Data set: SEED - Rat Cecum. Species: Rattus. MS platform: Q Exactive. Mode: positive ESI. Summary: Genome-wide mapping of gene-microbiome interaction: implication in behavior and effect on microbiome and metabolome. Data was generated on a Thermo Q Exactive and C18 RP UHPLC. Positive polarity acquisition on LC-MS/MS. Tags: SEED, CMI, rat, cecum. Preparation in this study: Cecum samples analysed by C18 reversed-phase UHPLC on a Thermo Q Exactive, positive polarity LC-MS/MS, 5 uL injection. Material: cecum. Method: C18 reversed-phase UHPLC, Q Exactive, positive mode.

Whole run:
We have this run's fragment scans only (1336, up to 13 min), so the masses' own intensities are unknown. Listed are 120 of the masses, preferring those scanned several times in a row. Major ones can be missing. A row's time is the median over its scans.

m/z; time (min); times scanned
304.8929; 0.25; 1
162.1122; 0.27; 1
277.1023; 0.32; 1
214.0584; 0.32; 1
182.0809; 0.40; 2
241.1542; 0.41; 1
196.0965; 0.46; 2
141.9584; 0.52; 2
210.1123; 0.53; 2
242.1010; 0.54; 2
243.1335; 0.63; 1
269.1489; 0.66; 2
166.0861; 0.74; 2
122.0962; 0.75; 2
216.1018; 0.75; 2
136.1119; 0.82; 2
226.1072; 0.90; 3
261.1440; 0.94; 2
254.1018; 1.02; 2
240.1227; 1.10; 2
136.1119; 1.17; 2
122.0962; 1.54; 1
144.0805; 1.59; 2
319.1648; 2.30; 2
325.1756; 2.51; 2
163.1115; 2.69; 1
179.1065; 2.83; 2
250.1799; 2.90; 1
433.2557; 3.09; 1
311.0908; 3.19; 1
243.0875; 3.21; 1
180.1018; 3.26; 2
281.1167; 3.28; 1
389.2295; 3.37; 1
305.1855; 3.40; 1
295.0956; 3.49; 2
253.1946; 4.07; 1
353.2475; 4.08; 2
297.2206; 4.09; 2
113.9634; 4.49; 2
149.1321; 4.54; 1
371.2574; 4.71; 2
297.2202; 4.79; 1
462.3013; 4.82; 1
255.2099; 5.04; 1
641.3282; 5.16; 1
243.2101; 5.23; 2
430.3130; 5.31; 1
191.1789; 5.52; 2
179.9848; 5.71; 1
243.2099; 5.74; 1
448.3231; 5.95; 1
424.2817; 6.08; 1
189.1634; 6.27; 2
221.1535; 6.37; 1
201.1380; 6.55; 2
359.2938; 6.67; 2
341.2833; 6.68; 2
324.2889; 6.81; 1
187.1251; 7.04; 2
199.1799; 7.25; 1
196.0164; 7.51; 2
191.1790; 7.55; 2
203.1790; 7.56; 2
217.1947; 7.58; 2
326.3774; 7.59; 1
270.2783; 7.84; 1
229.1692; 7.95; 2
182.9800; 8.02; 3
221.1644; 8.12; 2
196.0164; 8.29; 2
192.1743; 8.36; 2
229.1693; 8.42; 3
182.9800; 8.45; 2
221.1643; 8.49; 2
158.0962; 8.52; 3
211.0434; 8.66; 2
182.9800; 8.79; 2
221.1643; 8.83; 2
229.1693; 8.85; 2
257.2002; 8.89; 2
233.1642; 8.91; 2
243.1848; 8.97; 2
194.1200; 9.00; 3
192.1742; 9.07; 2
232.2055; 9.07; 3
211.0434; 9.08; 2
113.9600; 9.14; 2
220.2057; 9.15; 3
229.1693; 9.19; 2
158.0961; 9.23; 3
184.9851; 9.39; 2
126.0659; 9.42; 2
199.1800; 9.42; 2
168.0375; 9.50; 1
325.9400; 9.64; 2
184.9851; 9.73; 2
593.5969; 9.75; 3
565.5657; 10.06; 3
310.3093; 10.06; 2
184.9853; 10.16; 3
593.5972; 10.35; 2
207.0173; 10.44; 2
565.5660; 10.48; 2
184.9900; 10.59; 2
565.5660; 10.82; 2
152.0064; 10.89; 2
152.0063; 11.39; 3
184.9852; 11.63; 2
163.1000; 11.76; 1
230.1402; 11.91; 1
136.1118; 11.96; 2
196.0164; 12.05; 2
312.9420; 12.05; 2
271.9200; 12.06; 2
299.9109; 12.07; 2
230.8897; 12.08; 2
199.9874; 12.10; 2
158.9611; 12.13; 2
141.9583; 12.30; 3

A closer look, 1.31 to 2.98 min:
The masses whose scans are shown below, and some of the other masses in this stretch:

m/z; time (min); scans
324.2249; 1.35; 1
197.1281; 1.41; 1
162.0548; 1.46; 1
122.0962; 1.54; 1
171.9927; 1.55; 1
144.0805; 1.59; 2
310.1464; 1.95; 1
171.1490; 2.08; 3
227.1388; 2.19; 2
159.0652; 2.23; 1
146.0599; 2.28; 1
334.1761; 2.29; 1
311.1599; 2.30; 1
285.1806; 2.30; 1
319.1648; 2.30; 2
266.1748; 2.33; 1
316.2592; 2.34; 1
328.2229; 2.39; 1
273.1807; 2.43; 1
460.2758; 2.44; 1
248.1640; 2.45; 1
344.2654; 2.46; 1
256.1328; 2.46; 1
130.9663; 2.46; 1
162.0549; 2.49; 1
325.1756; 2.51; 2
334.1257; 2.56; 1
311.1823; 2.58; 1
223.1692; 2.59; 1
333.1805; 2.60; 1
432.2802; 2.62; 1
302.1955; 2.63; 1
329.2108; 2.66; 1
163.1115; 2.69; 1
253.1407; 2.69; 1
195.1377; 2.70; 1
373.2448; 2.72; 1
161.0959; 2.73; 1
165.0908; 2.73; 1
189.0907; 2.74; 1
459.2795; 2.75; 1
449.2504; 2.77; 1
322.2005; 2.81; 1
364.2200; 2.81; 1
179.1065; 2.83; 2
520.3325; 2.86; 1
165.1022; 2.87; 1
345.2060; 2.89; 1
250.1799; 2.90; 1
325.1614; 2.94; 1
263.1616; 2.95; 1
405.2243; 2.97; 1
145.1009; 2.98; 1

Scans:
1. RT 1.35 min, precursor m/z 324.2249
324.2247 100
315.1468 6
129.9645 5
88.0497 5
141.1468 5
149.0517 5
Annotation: Ion formula C15H31N3NaO3+; adduct and structure open. This ion alone may not settle the call.

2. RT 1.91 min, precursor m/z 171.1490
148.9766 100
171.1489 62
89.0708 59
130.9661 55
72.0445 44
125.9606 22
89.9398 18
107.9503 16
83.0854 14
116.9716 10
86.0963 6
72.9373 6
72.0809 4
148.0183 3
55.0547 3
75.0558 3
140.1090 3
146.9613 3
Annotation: Best ion formula, uncertain: C9H19N2O+. Much of the strong signal is not assigned to this ion.

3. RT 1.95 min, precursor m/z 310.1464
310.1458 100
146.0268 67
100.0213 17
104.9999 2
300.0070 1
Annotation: Best ion formula, uncertain: C16H24NO3S+. A better scan would help confirm this. (p = 0.80).
Assigned peaks: 100.0213: C4H6NS+ | 146.0268: C5H8NO2S+ | 310.1458: C16H24NO3S+ precursor
Candidates for C16H23NO3S [M+H]+, with the chance of each: CCC(C)(C)c1ccc(OCC2NC(C(=O)O)CS2)cc1 (0.24) | Cc1ccc(C(C)(C)C)c(OCC2NC(C(=O)O)CS2)c1 (0.07) | something else (0.69)

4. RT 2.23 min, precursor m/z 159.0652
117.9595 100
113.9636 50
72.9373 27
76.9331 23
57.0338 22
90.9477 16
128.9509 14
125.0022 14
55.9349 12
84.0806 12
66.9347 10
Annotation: Small ions: 57.0338 C3H5O+. Formula: undetermined. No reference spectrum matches.

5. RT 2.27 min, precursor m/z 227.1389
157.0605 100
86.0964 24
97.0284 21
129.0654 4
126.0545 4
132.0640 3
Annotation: [M+H]+ of C11H18N2O3; best candidate, uncertain: pentobarbital, CCCC(C)C1(CC)C(=O)NC(=O)NC1=O. (p = 0.61).
Assigned peaks: 86.0964: C5H12N+ | 97.0284: C5H5O2+ | 129.0654: C5H9N2O2+ loss of C6H10O | 157.0605: C6H9N2O3+ loss of C5H10
Candidates for C11H18N2O3 [M+H]+, with the chance of each: pentobarbital, CCCC(C)C1(CC)C(=O)NC(=O)NC1=O (0.61) | Amobarbital, CCC1(CCC(C)C)C(=O)N=C(O)NC1=O (0.14) | 5-ethyl-5-pentan-3-yl-1,3-diazinane-2,4,6-trione, CCC(CC)C1(CC)C(=O)NC(=O)NC1=O (0.08) | something else (0.17)

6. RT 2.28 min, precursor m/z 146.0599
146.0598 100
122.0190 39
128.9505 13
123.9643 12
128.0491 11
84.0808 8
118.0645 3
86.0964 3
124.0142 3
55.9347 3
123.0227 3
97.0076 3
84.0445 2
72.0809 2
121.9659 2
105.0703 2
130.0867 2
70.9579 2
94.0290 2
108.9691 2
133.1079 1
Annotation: Ion formula C9H8NO+; adduct and structure open.

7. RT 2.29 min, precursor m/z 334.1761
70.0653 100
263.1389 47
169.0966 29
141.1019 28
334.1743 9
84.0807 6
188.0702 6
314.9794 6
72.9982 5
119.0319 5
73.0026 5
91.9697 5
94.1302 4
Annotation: Likely Ala-Pro-Phe, CC(N)C(=O)N1CCCC1C(=O)NC(Cc1ccccc1)C(=O)O or a close isomer (C17H23N3O4, [M+H]+). (p = 0.74). Class: Polypeptides.
Assigned peaks: 70.0653: C4H8N+ | 84.0807: C5H10N+ | 141.1019: C7H13N2O+ | 169.0966: C8H13N2O2+ | 188.0702: C11H10NO2+ | 263.1389: C14H19N2O3+ loss of C3H5NO | 334.1743: C17H24N3O4+ precursor

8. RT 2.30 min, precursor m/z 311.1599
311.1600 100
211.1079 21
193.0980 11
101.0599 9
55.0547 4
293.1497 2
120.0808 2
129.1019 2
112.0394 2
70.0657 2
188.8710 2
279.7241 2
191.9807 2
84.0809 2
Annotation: Best ion formula, uncertain: C15H23N2O5+. (p = 0.68).
Assigned peaks: 55.0547: C4H7+ | 70.0657: C4H8N+ | 84.0809: C5H10N+ | 101.0599: C5H9O2+ | 112.0394: C5H6NO2+ | 120.0808: C8H10N+ | 129.1019: C6H13N2O+ | 211.1079: C10H15N2O3+ | 293.1497: C15H21N2O4+ loss of H2O | 311.1600: C15H23N2O5+ precursor
Candidates for C15H22N2O5 [M+H]+, with the chance of each: 5-[[3-(4-carboxybutoxy)-2-pyridinyl]amino]pentanoic acid, O=C(O)CCCCNc1ncccc1OCCCCC(=O)O (0.31) | O=C(O)CCCCN(CCCCC(=O)O)c1ncccc1O (in silico) (0.03) | something else (0.66)

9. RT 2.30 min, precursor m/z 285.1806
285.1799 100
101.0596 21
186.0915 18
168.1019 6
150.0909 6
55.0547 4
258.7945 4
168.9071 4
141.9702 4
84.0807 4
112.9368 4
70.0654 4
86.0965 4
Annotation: Likely formula C14H24N2O4 ([M+H]+, ion C14H25N2O4+). A better scan would help confirm this. (p = 0.75).
Assigned peaks: 55.0547: C4H7+ | 70.0654: C4H8N+ | 84.0807: C5H10N+ | 86.0965: C5H12N+ | 101.0596: C5H9O2+ | 150.0909: C9H12NO+ | 168.1019: C9H14NO2+ | 186.0915: C12H12NO+ | 285.1799: C14H25N2O4+ precursor

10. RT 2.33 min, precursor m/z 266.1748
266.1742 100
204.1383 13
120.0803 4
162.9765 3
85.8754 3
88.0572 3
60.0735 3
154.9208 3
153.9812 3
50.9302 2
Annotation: Likely formula C15H23NO3 ([M+H]+, ion C15H24NO3+).

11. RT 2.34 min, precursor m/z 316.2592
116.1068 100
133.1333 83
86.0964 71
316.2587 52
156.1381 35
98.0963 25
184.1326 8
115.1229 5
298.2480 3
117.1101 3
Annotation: Ranked ion formulas (unconfirmed): C16H34N3O3+, score 0.89. If right, neutral C16H33N3O3, [M+H]+. Assuming C16H34N3O3+: peaks explained: 184.1326 C10H18NO2+, 156.1381 C9H18NO+, 133.1333 C6H17N2O+, 116.1068 C6H14NO+, 115.1229 C6H15N2+, 98.0963 C6H12N+, 86.0964 C5H12N+. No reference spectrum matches.

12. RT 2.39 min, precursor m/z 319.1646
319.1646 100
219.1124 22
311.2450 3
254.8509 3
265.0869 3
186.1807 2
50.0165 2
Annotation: Best ion formula, uncertain: C17H23N2O4+. (p = 0.72).
Assigned peaks: 219.1124: C12H15N2O2+ | 319.1646: C17H23N2O4+ precursor

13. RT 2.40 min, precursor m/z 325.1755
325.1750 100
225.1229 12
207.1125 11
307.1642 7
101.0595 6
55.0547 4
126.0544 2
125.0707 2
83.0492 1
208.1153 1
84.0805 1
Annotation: Best ion formula, uncertain: C16H25N2O5+. A better scan would help confirm this. (p = 0.78).
Assigned peaks: 55.0547: C4H7+ | 83.0492: C5H7O+ | 84.0805: C5H10N+ | 101.0595: C5H9O2+ | 125.0707: C6H9N2O+ | 126.0544: C6H8NO2+ | 207.1125: C11H15N2O2+ | 225.1229: C11H17N2O3+ | 307.1642: C16H23N2O4+ loss of H2O | 325.1750: C16H25N2O5+ precursor

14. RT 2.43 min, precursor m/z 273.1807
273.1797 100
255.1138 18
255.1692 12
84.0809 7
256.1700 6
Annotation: Best ion formula, uncertain: C13H25N2O4+. A better scan would help confirm this.

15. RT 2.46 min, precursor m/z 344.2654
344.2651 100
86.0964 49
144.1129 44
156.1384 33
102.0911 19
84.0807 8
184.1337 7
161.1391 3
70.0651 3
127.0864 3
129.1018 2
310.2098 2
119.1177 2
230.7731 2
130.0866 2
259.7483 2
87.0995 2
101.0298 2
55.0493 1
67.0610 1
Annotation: Small ions: 161.1391 C6H17N4O+, 156.1384 C9H18NO+, 144.1129 C6H14N3O+, 127.0864 C6H11N2O+, 102.0911 C5H12NO+, 86.0964 C5H12N+, 84.0807 C5H10N+, 70.0651 C4H8N+. Ranked ion formulas (unconfirmed): C16H34N5O3+, score 0.35. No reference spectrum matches.

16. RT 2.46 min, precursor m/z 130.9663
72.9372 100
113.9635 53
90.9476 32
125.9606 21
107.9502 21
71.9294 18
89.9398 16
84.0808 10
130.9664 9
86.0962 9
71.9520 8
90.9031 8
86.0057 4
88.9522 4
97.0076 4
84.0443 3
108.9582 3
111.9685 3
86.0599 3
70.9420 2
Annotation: Reads as inorganic or metal-containing ion. (p = 0.80)

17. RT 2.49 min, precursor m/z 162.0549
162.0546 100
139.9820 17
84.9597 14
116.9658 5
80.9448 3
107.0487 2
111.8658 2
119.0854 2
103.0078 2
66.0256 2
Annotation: Best ion formula, uncertain: C9H8NO2+. A better scan would help confirm this.

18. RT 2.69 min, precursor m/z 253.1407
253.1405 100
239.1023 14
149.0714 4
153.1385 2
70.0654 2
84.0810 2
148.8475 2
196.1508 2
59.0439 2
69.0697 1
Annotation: Small ions: 84.0810 C5H10N+, 70.0654 C4H8N+, 69.0697 C5H9+. Formula: undetermined. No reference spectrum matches.

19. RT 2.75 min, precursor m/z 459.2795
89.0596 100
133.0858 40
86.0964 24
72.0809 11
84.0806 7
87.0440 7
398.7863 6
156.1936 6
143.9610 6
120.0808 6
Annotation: Small ions: 133.0858 C6H13O3+, 120.0808 C8H10N+, 89.0596 C4H9O2+, 87.0440 C4H7O2+, 86.0964 C5H12N+, 84.0806 C5H10N+, 72.0809 C4H10N+. Formula: undetermined. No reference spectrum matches.

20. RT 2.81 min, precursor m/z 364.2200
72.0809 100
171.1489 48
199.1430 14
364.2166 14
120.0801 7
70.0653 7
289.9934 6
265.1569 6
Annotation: Likely Val-Val-Phe, CC(C)C(N)C(=O)NC(C(=O)NC(Cc1ccccc1)C(=O)O)C(C)C or a close isomer (C19H29N3O4, [M+H]+). (p = 0.76). Class: Polypeptides.
Assigned peaks: 70.0653: C4H8N+ | 72.0809: C4H10N+ | 120.0801: C8H10N+ | 171.1489: C9H19N2O+ | 199.1430: C10H19N2O2+

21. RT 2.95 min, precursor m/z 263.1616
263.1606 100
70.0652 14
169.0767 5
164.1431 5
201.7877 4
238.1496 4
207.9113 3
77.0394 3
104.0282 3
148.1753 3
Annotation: Small ions: 70.0652 C4H8N+. Formula: undetermined. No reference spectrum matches.

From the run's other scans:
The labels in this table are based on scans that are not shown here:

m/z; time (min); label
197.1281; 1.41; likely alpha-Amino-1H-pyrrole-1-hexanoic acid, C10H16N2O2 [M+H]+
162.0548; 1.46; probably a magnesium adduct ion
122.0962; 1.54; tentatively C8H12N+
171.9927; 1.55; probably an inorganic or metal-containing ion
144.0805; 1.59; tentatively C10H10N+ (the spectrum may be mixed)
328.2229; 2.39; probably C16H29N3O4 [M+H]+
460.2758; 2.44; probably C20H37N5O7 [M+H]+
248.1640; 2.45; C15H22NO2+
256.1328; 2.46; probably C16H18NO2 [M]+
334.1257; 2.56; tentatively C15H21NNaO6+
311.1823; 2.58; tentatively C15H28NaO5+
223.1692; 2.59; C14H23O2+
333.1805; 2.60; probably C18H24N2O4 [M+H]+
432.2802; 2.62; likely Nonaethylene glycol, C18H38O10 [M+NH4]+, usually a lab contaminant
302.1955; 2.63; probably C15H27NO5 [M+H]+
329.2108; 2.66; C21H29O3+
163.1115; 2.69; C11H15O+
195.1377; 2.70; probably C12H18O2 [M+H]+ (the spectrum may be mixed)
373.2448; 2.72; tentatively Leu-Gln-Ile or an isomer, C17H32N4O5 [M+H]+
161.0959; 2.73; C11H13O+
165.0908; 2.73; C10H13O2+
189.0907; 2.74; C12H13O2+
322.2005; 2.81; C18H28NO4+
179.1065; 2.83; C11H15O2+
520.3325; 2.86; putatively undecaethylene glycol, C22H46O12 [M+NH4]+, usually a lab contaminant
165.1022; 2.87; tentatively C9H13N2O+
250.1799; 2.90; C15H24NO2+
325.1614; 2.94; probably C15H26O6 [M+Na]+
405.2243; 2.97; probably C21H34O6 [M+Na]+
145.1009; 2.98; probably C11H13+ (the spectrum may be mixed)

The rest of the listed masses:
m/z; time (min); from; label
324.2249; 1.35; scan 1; probably C15H31N3NaO3+
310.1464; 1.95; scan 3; tentatively C16H24NO3S+
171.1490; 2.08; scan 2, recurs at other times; tentatively C9H19N2O+ (the spectrum may be mixed) (perhaps background, or a peak's tail)
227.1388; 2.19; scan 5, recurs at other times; tentatively pentobarbital, C11H18N2O3 [M+H]+ (perhaps background, or a peak's tail)
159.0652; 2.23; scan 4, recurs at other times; unassigned (perhaps background, or a peak's tail)
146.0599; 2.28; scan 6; probably C9H8NO+
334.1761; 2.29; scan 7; likely Ala-Pro-Phe or an isomer, C17H23N3O4 [M+H]+
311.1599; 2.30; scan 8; tentatively C15H23N2O5+
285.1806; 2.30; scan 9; probably C14H24N2O4 [M+H]+
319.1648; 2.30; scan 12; tentatively C17H23N2O4+
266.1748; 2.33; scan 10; probably C15H23NO3 [M+H]+
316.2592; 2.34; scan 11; unassigned
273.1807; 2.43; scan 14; tentatively C13H25N2O4+
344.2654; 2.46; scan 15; unassigned
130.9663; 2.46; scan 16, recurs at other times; probably an inorganic or metal-containing ion (perhaps background, or a peak's tail)
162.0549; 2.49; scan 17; tentatively C9H8NO2+
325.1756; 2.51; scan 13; tentatively C16H25N2O5+
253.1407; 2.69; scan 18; unassigned
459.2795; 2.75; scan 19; unassigned
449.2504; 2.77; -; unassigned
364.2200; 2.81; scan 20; likely Val-Val-Phe or an isomer, C19H29N3O4 [M+H]+
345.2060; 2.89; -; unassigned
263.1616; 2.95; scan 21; unassigned